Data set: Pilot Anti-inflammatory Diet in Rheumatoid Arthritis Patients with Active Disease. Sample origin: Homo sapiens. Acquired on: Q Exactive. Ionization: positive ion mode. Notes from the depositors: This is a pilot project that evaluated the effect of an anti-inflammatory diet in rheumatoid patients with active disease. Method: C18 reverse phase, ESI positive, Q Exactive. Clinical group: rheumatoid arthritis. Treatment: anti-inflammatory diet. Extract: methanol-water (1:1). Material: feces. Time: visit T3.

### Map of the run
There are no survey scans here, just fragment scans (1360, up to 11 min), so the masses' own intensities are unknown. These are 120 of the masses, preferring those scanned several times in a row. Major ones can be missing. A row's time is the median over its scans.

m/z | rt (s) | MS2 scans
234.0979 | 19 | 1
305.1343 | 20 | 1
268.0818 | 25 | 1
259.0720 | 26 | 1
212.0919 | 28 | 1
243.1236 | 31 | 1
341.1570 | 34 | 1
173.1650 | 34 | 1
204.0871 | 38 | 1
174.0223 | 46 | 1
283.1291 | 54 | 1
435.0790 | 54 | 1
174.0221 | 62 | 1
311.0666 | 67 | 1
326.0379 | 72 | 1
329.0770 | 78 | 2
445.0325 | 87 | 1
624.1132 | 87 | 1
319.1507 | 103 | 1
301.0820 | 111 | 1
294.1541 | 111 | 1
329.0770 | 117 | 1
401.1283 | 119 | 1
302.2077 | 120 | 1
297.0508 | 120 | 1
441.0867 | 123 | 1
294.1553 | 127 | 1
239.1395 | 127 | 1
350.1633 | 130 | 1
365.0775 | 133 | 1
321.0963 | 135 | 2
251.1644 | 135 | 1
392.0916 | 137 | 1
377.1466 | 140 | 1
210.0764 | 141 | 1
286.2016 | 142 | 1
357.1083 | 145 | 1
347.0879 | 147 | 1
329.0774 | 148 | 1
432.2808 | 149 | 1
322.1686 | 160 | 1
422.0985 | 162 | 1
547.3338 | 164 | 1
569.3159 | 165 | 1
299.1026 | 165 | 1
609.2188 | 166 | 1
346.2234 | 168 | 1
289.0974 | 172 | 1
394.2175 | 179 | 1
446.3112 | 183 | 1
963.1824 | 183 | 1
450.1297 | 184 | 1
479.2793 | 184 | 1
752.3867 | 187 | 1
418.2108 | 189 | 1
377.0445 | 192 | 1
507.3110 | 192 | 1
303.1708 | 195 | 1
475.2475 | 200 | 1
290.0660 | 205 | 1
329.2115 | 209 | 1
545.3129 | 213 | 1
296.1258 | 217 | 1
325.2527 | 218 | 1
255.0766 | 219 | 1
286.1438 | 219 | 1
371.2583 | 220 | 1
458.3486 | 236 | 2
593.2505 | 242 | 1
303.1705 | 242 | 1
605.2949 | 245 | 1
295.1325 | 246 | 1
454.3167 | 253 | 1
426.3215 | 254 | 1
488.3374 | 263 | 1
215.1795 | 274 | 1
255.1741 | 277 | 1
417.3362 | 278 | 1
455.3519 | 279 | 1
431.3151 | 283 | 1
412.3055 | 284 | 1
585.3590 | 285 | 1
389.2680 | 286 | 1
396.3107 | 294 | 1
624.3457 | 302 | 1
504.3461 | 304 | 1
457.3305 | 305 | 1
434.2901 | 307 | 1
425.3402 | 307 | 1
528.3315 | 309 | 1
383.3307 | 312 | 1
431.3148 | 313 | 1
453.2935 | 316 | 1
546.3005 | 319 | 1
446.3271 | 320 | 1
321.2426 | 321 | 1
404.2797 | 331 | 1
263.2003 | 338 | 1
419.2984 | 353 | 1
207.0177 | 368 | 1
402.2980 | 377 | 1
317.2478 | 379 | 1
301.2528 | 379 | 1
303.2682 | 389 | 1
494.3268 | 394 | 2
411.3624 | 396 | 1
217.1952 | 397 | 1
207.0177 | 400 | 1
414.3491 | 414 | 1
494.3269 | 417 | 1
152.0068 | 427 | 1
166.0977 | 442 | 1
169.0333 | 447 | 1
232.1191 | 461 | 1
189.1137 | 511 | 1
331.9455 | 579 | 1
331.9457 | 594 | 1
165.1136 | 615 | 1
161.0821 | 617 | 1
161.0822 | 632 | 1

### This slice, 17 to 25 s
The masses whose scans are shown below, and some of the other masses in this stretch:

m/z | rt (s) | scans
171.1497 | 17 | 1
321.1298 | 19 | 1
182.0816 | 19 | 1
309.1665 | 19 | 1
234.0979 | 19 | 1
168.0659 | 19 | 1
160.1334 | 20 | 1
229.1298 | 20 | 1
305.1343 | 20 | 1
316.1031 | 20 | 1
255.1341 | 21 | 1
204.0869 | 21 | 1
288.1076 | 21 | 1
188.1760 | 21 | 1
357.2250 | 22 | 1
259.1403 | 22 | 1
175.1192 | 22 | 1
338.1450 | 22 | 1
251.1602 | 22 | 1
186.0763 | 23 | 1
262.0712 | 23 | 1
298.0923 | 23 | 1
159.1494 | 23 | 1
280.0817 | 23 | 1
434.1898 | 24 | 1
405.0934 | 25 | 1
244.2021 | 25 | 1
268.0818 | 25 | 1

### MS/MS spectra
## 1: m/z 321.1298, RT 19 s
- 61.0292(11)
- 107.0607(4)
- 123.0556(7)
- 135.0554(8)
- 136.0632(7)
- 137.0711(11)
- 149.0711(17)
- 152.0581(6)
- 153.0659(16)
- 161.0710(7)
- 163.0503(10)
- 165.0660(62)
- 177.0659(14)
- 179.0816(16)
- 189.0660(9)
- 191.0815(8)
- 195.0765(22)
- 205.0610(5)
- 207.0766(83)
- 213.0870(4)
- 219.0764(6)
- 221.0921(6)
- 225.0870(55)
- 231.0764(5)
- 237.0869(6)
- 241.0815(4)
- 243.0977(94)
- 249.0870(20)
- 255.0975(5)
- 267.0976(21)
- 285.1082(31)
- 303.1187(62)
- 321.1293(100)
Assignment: Tentatively Fructosazine, OCC(O)C(O)C(O)c1cnc(C(O)C(O)C(O)CO)cn1 or a related isomer (C12H20N2O8, [M+H]+). Estimated probability 0.51. Class: Diazines.
Candidates for C12H20N2O8 [M+H]+, with the chance of each: Fructosazine, OCC(O)C(O)C(O)c1cnc(C(O)C(O)C(O)CO)cn1 0.11; something else 0.89
Peak formulas, by exact mass: 61.0292 = C2H5O2+; 107.0607 = C6H7N2+; 123.0556 = C6H7N2O+; 135.0554 = C7H7N2O+; 137.0711 = C7H9N2O+; 149.0711 = C8H9N2O+; 153.0659 = C7H9N2O2+; 161.0710 = C9H9N2O+; 163.0503 = C8H7N2O2+; 165.0660 = C8H9N2O2+; 177.0659 = C9H9N2O2+; 179.0816 = C9H11N2O2+; 189.0660 = C10H9N2O2+; 191.0815 = C10H11N2O2+; 195.0765 = C9H11N2O3+; 205.0610 = C10H9N2O3+; 207.0766 = C10H11N2O3+; 213.0870 = C9H13N2O4+; 219.0764 = C11H11N2O3+; 221.0921 = C11H13N2O3+; 225.0870 = C10H13N2O4+; 231.0764 = C12H11N2O3+; 237.0869 = C11H13N2O4+; 241.0815 = C10H13N2O5+; 243.0977 = C10H15N2O5+; 249.0870 = C12H13N2O4+; 255.0975 = C11H15N2O5+; 267.0976 = C12H15N2O5+; 285.1082 = C12H17N2O6+; 303.1187 = C12H19N2O7+; 321.1293 = C12H21N2O8+ (precursor)

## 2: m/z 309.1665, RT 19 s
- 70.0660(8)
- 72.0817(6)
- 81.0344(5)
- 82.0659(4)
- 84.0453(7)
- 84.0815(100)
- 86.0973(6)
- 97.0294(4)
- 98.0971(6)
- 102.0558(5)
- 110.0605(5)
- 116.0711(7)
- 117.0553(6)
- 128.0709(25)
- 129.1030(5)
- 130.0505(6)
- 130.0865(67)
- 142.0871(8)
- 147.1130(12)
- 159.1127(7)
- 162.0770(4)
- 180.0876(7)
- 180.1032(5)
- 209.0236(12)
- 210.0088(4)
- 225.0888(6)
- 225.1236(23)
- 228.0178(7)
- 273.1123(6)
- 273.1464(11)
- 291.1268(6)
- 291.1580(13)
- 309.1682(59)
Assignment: [M+H]+ of C12H24N2O7, probably fructosyl-lysine, NC(CCCCNCC(=O)C(O)C(O)C(O)CO)C(=O)O. Estimated probability 0.77. Class: Carboxylic acids and derivatives.
Candidates for C12H24N2O7 [M+H]+, with the chance of each: fructosyl-lysine, NC(CCCCNCC(=O)C(O)C(O)C(O)CO)C(=O)O 0.77; something else 0.23
Peak formulas, by exact mass: 70.0660 = C4H8N+; 72.0817 = C4H10N+; 81.0344 = C5H5O+; 82.0659 = C5H8N+; 84.0453 = C4H6NO+; 84.0815 = C5H10N+; 86.0973 = C5H12N+; 97.0294 = C5H5O2+; 98.0971 = C6H12N+; 102.0558 = C4H8NO2+; 110.0605 = C6H8NO+; 116.0711 = C5H10NO2+; 117.0553 = C5H9O3+; 128.0709 = C6H10NO2+; 129.1030 = C6H13N2O+; 130.0505 = C5H8NO3+; 130.0865 = C6H12NO2+; 142.0871 = C7H12NO2+; 147.1130 = C6H15N2O2+; 159.1127 = C7H15N2O2+; 162.0770 = C6H12NO4+; 180.0876 = C6H14NO5+; 180.1032 = C10H14NO2+; 225.1236 = C11H17N2O3+; 309.1682 = C12H25N2O7+ (precursor)

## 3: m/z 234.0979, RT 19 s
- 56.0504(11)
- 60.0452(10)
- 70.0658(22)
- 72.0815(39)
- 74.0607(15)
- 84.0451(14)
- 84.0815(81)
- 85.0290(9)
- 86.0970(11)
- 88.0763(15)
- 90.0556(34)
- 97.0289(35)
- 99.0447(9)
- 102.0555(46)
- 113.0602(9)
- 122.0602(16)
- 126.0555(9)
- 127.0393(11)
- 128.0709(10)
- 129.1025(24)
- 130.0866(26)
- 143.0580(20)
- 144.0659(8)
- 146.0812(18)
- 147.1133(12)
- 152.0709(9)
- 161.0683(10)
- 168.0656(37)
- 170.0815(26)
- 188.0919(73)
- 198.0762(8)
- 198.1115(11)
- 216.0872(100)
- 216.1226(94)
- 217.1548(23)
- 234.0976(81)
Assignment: Composition C9H16NO6+; not identified further. Estimated probability 1.00. Class: Carboxylic acids and derivatives.
Peak formulas, by exact mass: 56.0504 = C3H6N+; 60.0452 = C2H6NO+; 70.0658 = C4H8N+; 72.0815 = C4H10N+; 74.0607 = C3H8NO+; 84.0451 = C4H6NO+; 84.0815 = C5H10N+; 85.0290 = C4H5O2+; 86.0970 = C5H12N+; 88.0763 = C4H10NO+; 90.0556 = C3H8NO2+; 97.0289 = C5H5O2+; 99.0447 = C5H7O2+; 102.0555 = C4H8NO2+; 113.0602 = C6H9O2+; 122.0602 = C7H8NO+; 126.0555 = C6H8NO2+; 127.0393 = C6H7O3+; 128.0709 = C6H10NO2+; 130.0866 = C6H12NO2+; 144.0659 = C6H10NO3+; 146.0812 = C6H12NO3+; 152.0709 = C8H10NO2+; 168.0656 = C8H10NO3+; 170.0815 = C8H12NO3+; 188.0919 = C8H14NO4+; 198.0762 = C9H12NO4+; 216.0872 = C9H14NO5+; 234.0976 = C9H16NO6+ (precursor)

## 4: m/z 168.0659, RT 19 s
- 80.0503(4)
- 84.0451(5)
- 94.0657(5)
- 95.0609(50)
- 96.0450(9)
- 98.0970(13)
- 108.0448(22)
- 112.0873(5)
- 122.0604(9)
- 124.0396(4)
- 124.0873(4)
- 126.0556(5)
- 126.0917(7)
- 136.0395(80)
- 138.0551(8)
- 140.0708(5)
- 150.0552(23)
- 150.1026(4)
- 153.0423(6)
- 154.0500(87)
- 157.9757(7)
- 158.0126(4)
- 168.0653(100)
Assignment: Composition C8H10NO3+; not identified further. Estimated probability 0.99.
Candidates for C8H9NO3 [M+H]+, with the chance of each: methyl 5-amino-2-hydroxybenzoate, COC(=O)c1cc(N)ccc1O 0.12; Methyl 4-Amino-2-hydroxybenzoate, COC(=O)c1ccc(N)cc1O 0.06; something else 0.82
Peak formulas, by exact mass: 80.0503 = C5H6N+; 84.0451 = C4H6NO+; 94.0657 = C6H8N+; 96.0450 = C5H6NO+; 108.0448 = C6H6NO+; 122.0604 = C7H8NO+; 124.0396 = C6H6NO2+; 126.0556 = C6H8NO2+; 136.0395 = C7H6NO2+; 138.0551 = C7H8NO2+; 140.0708 = C7H10NO2+; 150.0552 = C8H8NO2+; 154.0500 = C7H8NO3+; 168.0653 = C8H10NO3+ (precursor)

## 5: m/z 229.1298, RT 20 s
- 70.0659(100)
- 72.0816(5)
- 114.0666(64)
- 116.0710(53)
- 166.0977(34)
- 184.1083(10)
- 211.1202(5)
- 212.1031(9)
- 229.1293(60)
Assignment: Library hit: N(delta)-(5-Methyl-4-oxo-2-imidazolin-2-yl)ornithine; C9H16N4O3; [M+H]+; CC1N=C(NCCCC(N)C(=O)O)NC1=O. Could also be Cc1[nH]c(NCCCC(N)C(=O)O)nc1O.
Peak formulas, by exact mass: 70.0659 = C4H8N+; 114.0666 = C4H8N3O+; 116.0710 = C5H10NO2+; 166.0977 = C8H12N3O+; 184.1083 = C8H14N3O2+; 211.1202 = C9H15N4O2+; 212.1031 = C9H14N3O3+; 229.1293 = C9H17N4O3+ (precursor)

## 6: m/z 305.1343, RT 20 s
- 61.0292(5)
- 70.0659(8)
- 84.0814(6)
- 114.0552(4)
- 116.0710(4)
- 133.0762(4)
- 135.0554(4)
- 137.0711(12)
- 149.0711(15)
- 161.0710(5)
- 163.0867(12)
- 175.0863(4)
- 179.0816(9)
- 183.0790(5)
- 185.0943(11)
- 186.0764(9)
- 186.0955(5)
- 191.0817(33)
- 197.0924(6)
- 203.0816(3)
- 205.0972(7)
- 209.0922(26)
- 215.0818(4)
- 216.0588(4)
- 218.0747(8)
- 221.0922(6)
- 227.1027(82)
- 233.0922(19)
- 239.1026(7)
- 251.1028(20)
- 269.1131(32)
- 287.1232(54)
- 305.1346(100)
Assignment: Likely Deoxyfructosazine, OCC(O)C(O)Cc1cnc(C(O)C(O)C(O)CO)cn1 or a close isomer (C12H20N2O7, [M+H]+). Estimated probability 0.73. Class: Diazines.
Candidates for C12H20N2O7 [M+H]+, with the chance of each: Deoxyfructosazine, OCC(O)C(O)Cc1cnc(C(O)C(O)C(O)CO)cn1 0.11; OCC(O)C(O)Cc1cncc(C(O)C(O)C(O)CO)n1 0.11; something else 0.78
Peak formulas, by exact mass: 61.0292 = C2H5O2+; 70.0659 = C4H8N+; 84.0814 = C5H10N+; 114.0552 = C5H8NO2+; 116.0710 = C5H10NO2+; 133.0762 = C8H9N2+; 135.0554 = C7H7N2O+; 137.0711 = C7H9N2O+; 149.0711 = C8H9N2O+; 161.0710 = C9H9N2O+; 163.0867 = C9H11N2O+; 175.0863 = C10H11N2O+; 179.0816 = C9H11N2O2+; 186.0764 = C8H12NO4+; 191.0817 = C10H11N2O2+; 197.0924 = C9H13N2O3+; 203.0816 = C11H11N2O2+; 205.0972 = C11H13N2O2+; 209.0922 = C10H13N2O3+; 215.0818 = C12H11N2O2+; 221.0922 = C11H13N2O3+; 227.1027 = C10H15N2O4+; 233.0922 = C12H13N2O3+; 239.1026 = C11H15N2O4+; 251.1028 = C12H15N2O4+; 269.1131 = C12H17N2O5+; 287.1232 = C12H19N2O6+; 305.1346 = C12H21N2O7+ (precursor)

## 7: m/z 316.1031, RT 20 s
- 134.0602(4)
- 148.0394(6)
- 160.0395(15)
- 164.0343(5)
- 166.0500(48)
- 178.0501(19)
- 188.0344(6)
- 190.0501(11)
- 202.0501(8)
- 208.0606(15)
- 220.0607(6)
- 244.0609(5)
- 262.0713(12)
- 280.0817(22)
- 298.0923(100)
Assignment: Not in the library, but it fragments like a known compound (O=C(O)c1ccc(O)c(NCC(O)C(O)C(O)CO)c1) offset by +27.9949 = +CO. 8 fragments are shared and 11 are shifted. That gives C13H17NO8 ([M+H]+). The scaffold is a hypothesis.
Peak formulas, by exact mass: 148.0394 = C8H6NO2+; 164.0343 = C8H6NO3+; 166.0500 = C8H8NO3+; 178.0501 = C9H8NO3+; 190.0501 = C10H8NO3+; 202.0501 = C11H8NO3+; 208.0606 = C10H10NO4+; 220.0607 = C11H10NO4+; 244.0609 = C13H10NO4+; 262.0713 = C13H12NO5+; 280.0817 = C13H14NO6+; 298.0923 = C13H16NO7+

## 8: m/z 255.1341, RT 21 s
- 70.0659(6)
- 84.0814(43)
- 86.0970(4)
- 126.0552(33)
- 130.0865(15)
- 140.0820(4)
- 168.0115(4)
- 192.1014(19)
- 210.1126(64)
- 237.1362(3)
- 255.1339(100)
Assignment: Ion C12H19N2O4+, likely [M+H]+ of C12H18N2O4; structure open. Estimated probability 0.96. Class: Carboxylic acids and derivatives.
Peak formulas, by exact mass: 70.0659 = C4H8N+; 84.0814 = C5H10N+; 86.0970 = C5H12N+; 126.0552 = C6H8NO2+; 130.0865 = C6H12NO2+; 192.1014 = C11H14NO2+; 210.1126 = C11H16NO3+; 255.1339 = C12H19N2O4+ (precursor)

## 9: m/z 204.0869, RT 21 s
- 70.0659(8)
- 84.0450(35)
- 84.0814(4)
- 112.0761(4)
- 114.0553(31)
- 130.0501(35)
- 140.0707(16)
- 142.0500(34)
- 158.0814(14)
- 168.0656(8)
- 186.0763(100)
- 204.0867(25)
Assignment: Ion C8H14NO5+, likely [M+H]+ of C8H13NO5; structure open. Estimated probability 0.84.
Peak formulas, by exact mass: 70.0659 = C4H8N+; 84.0450 = C4H6NO+; 84.0814 = C5H10N+; 112.0761 = C6H10NO+; 114.0553 = C5H8NO2+; 130.0501 = C5H8NO3+; 140.0707 = C7H10NO2+; 142.0500 = C6H8NO3+; 158.0814 = C7H12NO3+; 168.0656 = C8H10NO3+; 186.0763 = C8H12NO4+; 204.0867 = C8H14NO5+ (precursor)

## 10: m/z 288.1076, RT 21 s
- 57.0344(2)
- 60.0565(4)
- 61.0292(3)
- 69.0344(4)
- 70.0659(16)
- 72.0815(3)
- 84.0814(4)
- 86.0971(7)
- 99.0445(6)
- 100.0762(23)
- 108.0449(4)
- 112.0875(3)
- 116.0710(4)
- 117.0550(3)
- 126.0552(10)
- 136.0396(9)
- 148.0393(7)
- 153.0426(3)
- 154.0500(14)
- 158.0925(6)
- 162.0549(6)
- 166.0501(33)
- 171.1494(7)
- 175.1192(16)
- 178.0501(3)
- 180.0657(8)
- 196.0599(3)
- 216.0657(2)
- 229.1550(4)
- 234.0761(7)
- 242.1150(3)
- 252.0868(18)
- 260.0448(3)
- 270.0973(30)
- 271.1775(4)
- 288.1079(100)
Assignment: Ion C12H18NO7+, likely [M+H]+ of C12H17NO7; structure open. Estimated probability 0.99. Class: Benzene and substituted derivatives.
Peak formulas, by exact mass: 57.0344 = C3H5O+; 61.0292 = C2H5O2+; 69.0344 = C4H5O+; 70.0659 = C4H8N+; 72.0815 = C4H10N+; 84.0814 = C5H10N+; 86.0971 = C5H12N+; 99.0445 = C5H7O2+; 100.0762 = C5H10NO+; 108.0449 = C6H6NO+; 116.0710 = C5H10NO2+; 117.0550 = C5H9O3+; 126.0552 = C6H8NO2+; 136.0396 = C7H6NO2+; 148.0393 = C8H6NO2+; 154.0500 = C7H8NO3+; 162.0549 = C9H8NO2+; 166.0501 = C8H8NO3+; 178.0501 = C9H8NO3+; 180.0657 = C9H10NO3+; 196.0599 = C9H10NO4+; 216.0657 = C12H10NO3+; 234.0761 = C12H12NO4+; 252.0868 = C12H14NO5+; 270.0973 = C12H16NO6+; 288.1079 = C12H18NO7+ (precursor)

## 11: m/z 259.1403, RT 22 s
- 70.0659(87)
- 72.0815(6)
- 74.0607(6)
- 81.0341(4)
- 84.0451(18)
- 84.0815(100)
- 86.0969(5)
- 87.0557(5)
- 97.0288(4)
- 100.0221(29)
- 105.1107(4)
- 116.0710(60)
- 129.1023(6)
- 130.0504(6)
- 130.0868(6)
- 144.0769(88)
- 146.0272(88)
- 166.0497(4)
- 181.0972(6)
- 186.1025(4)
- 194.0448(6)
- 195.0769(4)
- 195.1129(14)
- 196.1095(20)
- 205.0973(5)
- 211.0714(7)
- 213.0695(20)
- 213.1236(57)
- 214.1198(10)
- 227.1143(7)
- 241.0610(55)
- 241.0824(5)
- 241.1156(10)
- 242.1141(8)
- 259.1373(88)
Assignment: Precursor loses CH3NO to 214.1198. By mass alone: 144.0769 C5H10N3O2+, 130.0868 C6H12NO2+, 130.0504 C5H8NO3+, 129.1023 C6H13N2O+, 116.0710 C5H10NO2+, 87.0557 C3H7N2O+, 86.0969 C5H12N+, 84.0815 C5H10N+, 84.0451 C4H6NO+, 74.0607 C3H8NO+, 72.0815 C4H10N+, 70.0659 C4H8N+. Possible markers: 84.0815 (lysine or pipecolate immonium), 84.0451 (glutamate or glutamine fragment), 70.0659 (proline immonium). No formula scored well. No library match.

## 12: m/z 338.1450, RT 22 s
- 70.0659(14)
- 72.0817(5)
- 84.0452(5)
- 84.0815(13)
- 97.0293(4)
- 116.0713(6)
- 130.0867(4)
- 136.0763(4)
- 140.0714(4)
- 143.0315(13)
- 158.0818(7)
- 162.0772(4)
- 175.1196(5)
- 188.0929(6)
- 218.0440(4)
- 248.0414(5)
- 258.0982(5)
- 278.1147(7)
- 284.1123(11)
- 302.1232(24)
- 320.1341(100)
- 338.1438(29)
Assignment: Ion C13H24NO9+, likely [M+H]+ of C13H23NO9; structure open. Estimated probability 0.78.
Candidates for C13H23NO9 [M+H]+, with the chance of each: O=CC(NC1C=C(CO)C(O)C(O)C1O)C(O)C(O)C(O)CO 0.09; OCC1=CC(NC2C(O)C(O)COC2(O)CO)C(O)C(O)C1O 0.04; OCC1=CC(NC2OC(CO)C(O)C(O)C2O)C(O)C(O)C1O (in silico) 0.04; OCC1=CC(NCC2OC(O)C(O)C(O)C2O)C(O)C(O)C1O (in silico) 0.03; something else 0.80
Peak formulas, by exact mass: 70.0659 = C4H8N+; 72.0817 = C4H10N+; 84.0452 = C4H6NO+; 84.0815 = C5H10N+; 97.0293 = C5H5O2+; 116.0713 = C5H10NO2+; 130.0867 = C6H12NO2+; 136.0763 = C8H10NO+; 140.0714 = C7H10NO2+; 158.0818 = C7H12NO3+; 162.0772 = C6H12NO4+; 188.0929 = C8H14NO4+; 258.0982 = C11H16NO6+; 302.1232 = C13H20NO7+; 320.1341 = C13H22NO8+; 338.1438 = C13H24NO9+ (precursor)

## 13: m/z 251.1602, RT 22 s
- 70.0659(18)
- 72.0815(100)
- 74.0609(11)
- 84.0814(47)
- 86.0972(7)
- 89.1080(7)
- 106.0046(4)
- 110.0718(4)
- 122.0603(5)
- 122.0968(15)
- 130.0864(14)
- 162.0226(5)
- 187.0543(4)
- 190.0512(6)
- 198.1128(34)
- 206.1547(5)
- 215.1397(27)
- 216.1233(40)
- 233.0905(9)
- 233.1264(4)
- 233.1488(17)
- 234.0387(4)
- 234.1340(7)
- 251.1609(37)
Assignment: Ion C10H23N2O5+, likely [M+H]+ of C10H22N2O5; structure open. Estimated probability 0.95.
Candidates for C10H22N2O5 [M+H]+, with the chance of each: NCCCCNCC(=O)C(O)C(O)C(O)CO (in silico) 0.05; NCCCCNC1C(O)OC(CO)C(O)C1O (in silico) 0.04; NCCCCNCC1(O)OC(CO)C(O)C1O (in silico) 0.04; NCCCCNC(C=O)C(O)C(O)C(O)CO (in silico) 0.03; something else 0.84
Peak formulas, by exact mass: 70.0659 = C4H8N+; 72.0815 = C4H10N+; 74.0609 = C3H8NO+; 84.0814 = C5H10N+; 86.0972 = C5H12N+; 89.1080 = C4H13N2+; 122.0603 = C7H8NO+; 122.0968 = C8H12N+; 130.0864 = C6H12NO2+; 198.1128 = C10H16NO3+; 215.1397 = C10H19N2O3+; 216.1233 = C10H18NO4+; 234.1340 = C10H20NO5+; 251.1609 = C10H23N2O5+ (precursor)

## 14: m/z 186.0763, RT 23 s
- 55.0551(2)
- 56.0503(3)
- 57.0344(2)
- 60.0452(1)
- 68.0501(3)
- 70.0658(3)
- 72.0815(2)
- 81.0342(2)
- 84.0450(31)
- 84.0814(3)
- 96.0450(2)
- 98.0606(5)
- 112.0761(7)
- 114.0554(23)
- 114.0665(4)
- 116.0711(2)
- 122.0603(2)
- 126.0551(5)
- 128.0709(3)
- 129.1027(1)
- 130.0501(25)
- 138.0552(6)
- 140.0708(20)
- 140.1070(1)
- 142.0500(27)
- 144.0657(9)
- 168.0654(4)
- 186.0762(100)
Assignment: Appears at about the same time as scan 9, and the two masses fit one molecule, C8H13NO5, as [M+H]+ there and [M+H-H2O]+ here. That would make the ion C8H12NO4+.
Peak formulas, by exact mass: 55.0551 = C4H7+; 56.0503 = C3H6N+; 57.0344 = C3H5O+; 60.0452 = C2H6NO+; 68.0501 = C4H6N+; 70.0658 = C4H8N+; 72.0815 = C4H10N+; 81.0342 = C5H5O+; 84.0450 = C4H6NO+; 84.0814 = C5H10N+; 96.0450 = C5H6NO+; 98.0606 = C5H8NO+; 112.0761 = C6H10NO+; 114.0554 = C5H8NO2+; 116.0711 = C5H10NO2+; 122.0603 = C7H8NO+; 126.0551 = C6H8NO2+; 128.0709 = C6H10NO2+; 130.0501 = C5H8NO3+; 138.0552 = C7H8NO2+; 140.0708 = C7H10NO2+; 142.0500 = C6H8NO3+; 144.0657 = C6H10NO3+; 168.0654 = C8H10NO3+; 186.0762 = C8H12NO4+ (precursor)

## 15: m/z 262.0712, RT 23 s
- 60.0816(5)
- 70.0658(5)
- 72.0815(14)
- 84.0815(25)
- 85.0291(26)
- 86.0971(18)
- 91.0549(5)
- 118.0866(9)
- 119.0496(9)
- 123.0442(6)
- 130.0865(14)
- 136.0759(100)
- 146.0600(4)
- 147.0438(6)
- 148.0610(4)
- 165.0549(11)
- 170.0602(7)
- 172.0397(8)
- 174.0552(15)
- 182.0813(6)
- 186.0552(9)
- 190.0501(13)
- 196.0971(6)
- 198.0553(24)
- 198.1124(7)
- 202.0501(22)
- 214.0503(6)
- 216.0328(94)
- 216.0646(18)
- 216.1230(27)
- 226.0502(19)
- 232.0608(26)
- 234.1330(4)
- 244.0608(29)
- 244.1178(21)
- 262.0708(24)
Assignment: Ion C13H12NO5+, likely [M+H]+ of C13H11NO5; structure open.

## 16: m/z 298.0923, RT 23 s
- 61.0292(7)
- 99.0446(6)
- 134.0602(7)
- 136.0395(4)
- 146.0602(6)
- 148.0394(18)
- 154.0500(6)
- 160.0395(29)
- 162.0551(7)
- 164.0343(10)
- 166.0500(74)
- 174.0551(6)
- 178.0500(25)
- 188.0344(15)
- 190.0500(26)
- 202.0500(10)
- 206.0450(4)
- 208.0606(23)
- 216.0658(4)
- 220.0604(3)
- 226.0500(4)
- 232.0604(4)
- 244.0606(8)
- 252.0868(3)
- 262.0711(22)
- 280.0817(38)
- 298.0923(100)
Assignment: Appears at about the same time as scan 7, and the two masses fit one molecule, C13H17NO8, as [M+H]+ there and [M+H-H2O]+ here. The ion is then C13H16NO7+.
Peak formulas, by exact mass: 134.0602 = C8H8NO+; 136.0395 = C7H6NO2+; 146.0602 = C9H8NO+; 148.0394 = C8H6NO2+; 154.0500 = C7H8NO3+; 160.0395 = C9H6NO2+; 162.0551 = C9H8NO2+; 164.0343 = C8H6NO3+; 166.0500 = C8H8NO3+; 174.0551 = C10H8NO2+; 178.0500 = C9H8NO3+; 190.0500 = C10H8NO3+; 206.0450 = C10H8NO4+; 208.0606 = C10H10NO4+; 216.0658 = C12H10NO3+; 232.0604 = C12H10NO4+; 244.0606 = C13H10NO4+; 252.0868 = C12H14NO5+; 262.0711 = C13H12NO5+; 280.0817 = C13H14NO6+; 298.0923 = C13H16NO7+ (precursor)

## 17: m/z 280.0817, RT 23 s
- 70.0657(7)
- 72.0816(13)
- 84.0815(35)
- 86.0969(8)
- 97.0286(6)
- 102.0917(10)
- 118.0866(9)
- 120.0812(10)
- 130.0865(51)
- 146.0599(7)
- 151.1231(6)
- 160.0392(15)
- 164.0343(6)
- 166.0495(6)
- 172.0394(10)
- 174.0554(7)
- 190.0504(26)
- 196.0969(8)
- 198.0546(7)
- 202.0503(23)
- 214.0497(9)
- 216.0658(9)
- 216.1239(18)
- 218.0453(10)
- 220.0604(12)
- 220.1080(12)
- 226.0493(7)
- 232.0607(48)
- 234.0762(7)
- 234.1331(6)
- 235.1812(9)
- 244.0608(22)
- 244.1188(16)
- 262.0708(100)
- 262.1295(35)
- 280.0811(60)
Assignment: Comes out with scan 7, and the two masses fit one molecule, C13H17NO8, as [M+H]+ there and [M+H-2H2O]+ here. The ion is then C13H14NO6+.
Peak formulas, by exact mass: 70.0657 = C4H8N+; 84.0815 = C5H10N+; 97.0286 = C5H5O2+; 120.0812 = C8H10N+; 146.0599 = C9H8NO+; 160.0392 = C9H6NO2+; 164.0343 = C8H6NO3+; 166.0495 = C8H8NO3+; 172.0394 = C10H6NO2+; 174.0554 = C10H8NO2+; 190.0504 = C10H8NO3+; 196.0969 = C10H14NO3+; 198.0546 = C12H8NO2+; 202.0503 = C11H8NO3+; 214.0497 = C12H8NO3+; 216.0658 = C12H10NO3+; 218.0453 = C11H8NO4+; 220.0604 = C11H10NO4+; 232.0607 = C12H10NO4+; 234.0762 = C12H12NO4+; 244.0608 = C13H10NO4+; 262.0708 = C13H12NO5+; 280.0811 = C13H14NO6+ (precursor)

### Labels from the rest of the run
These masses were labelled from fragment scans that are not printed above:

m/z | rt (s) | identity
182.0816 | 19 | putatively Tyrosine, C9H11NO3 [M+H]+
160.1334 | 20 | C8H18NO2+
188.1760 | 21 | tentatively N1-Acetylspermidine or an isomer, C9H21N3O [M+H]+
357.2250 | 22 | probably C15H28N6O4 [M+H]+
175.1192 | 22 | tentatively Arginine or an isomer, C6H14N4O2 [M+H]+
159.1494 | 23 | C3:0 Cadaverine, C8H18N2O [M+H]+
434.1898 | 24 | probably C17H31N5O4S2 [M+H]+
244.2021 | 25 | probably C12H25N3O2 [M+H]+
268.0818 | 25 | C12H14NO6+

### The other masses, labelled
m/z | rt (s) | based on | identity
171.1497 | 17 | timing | probably [M+H-NH3]+ of the molecule that gives 188.1760 (tentatively N1-Acetylspermidine or an isomer)
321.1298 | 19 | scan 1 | tentatively Fructosazine or an isomer, C12H20N2O8 [M+H]+
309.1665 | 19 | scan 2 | likely fructosyl-lysine, C12H24N2O7 [M+H]+
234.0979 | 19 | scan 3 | C9H16NO6+
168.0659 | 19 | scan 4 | C8H10NO3+
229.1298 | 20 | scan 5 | putatively N(delta)-(5-Methyl-4-oxo-2-imidazolin-2-yl)ornithine or an isomer, C9H16N4O3 [M+H]+
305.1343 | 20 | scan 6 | likely Deoxyfructosazine or an isomer, C12H20N2O7 [M+H]+
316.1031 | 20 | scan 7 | probably C13H17NO8 [M+H]+
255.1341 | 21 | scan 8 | probably C12H18N2O4 [M+H]+
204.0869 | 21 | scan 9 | probably C8H13NO5 [M+H]+
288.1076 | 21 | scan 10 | probably C12H17NO7 [M+H]+
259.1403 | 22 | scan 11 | not assigned
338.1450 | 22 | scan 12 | probably C13H23NO9 [M+H]+
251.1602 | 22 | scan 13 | probably C10H22N2O5 [M+H]+
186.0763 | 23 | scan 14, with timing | probably [M+H-H2O]+ of the molecule that gives 204.0869 (C8H13NO5)
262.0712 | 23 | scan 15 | probably C13H11NO5 [M+H]+
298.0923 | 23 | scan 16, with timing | probably [M+H-H2O]+ of the molecule that gives 316.1031 (C13H17NO8)
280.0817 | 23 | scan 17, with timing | probably [M+H-2H2O]+ of the molecule that gives 316.1031 (C13H17NO8)
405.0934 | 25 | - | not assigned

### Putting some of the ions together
- At 20 s, 3 masses probably come from one molecule, C13H17NO8: 316.1031 [M+H]+, 298.0923 [M+H-H2O]+ and 280.0817 [M+H-2H2O]+.
- At 21 s, 2 masses probably come from one molecule, C8H13NO5: 204.0869 [M+H]+ and 186.0763 [M+H-H2O]+.
- At 21 s, 2 masses probably come from one molecule, tentatively N1-Acetylspermidine or an isomer (C9H21N3O): 188.1760 [M+H]+ and 171.1497 [M+H-NH3]+.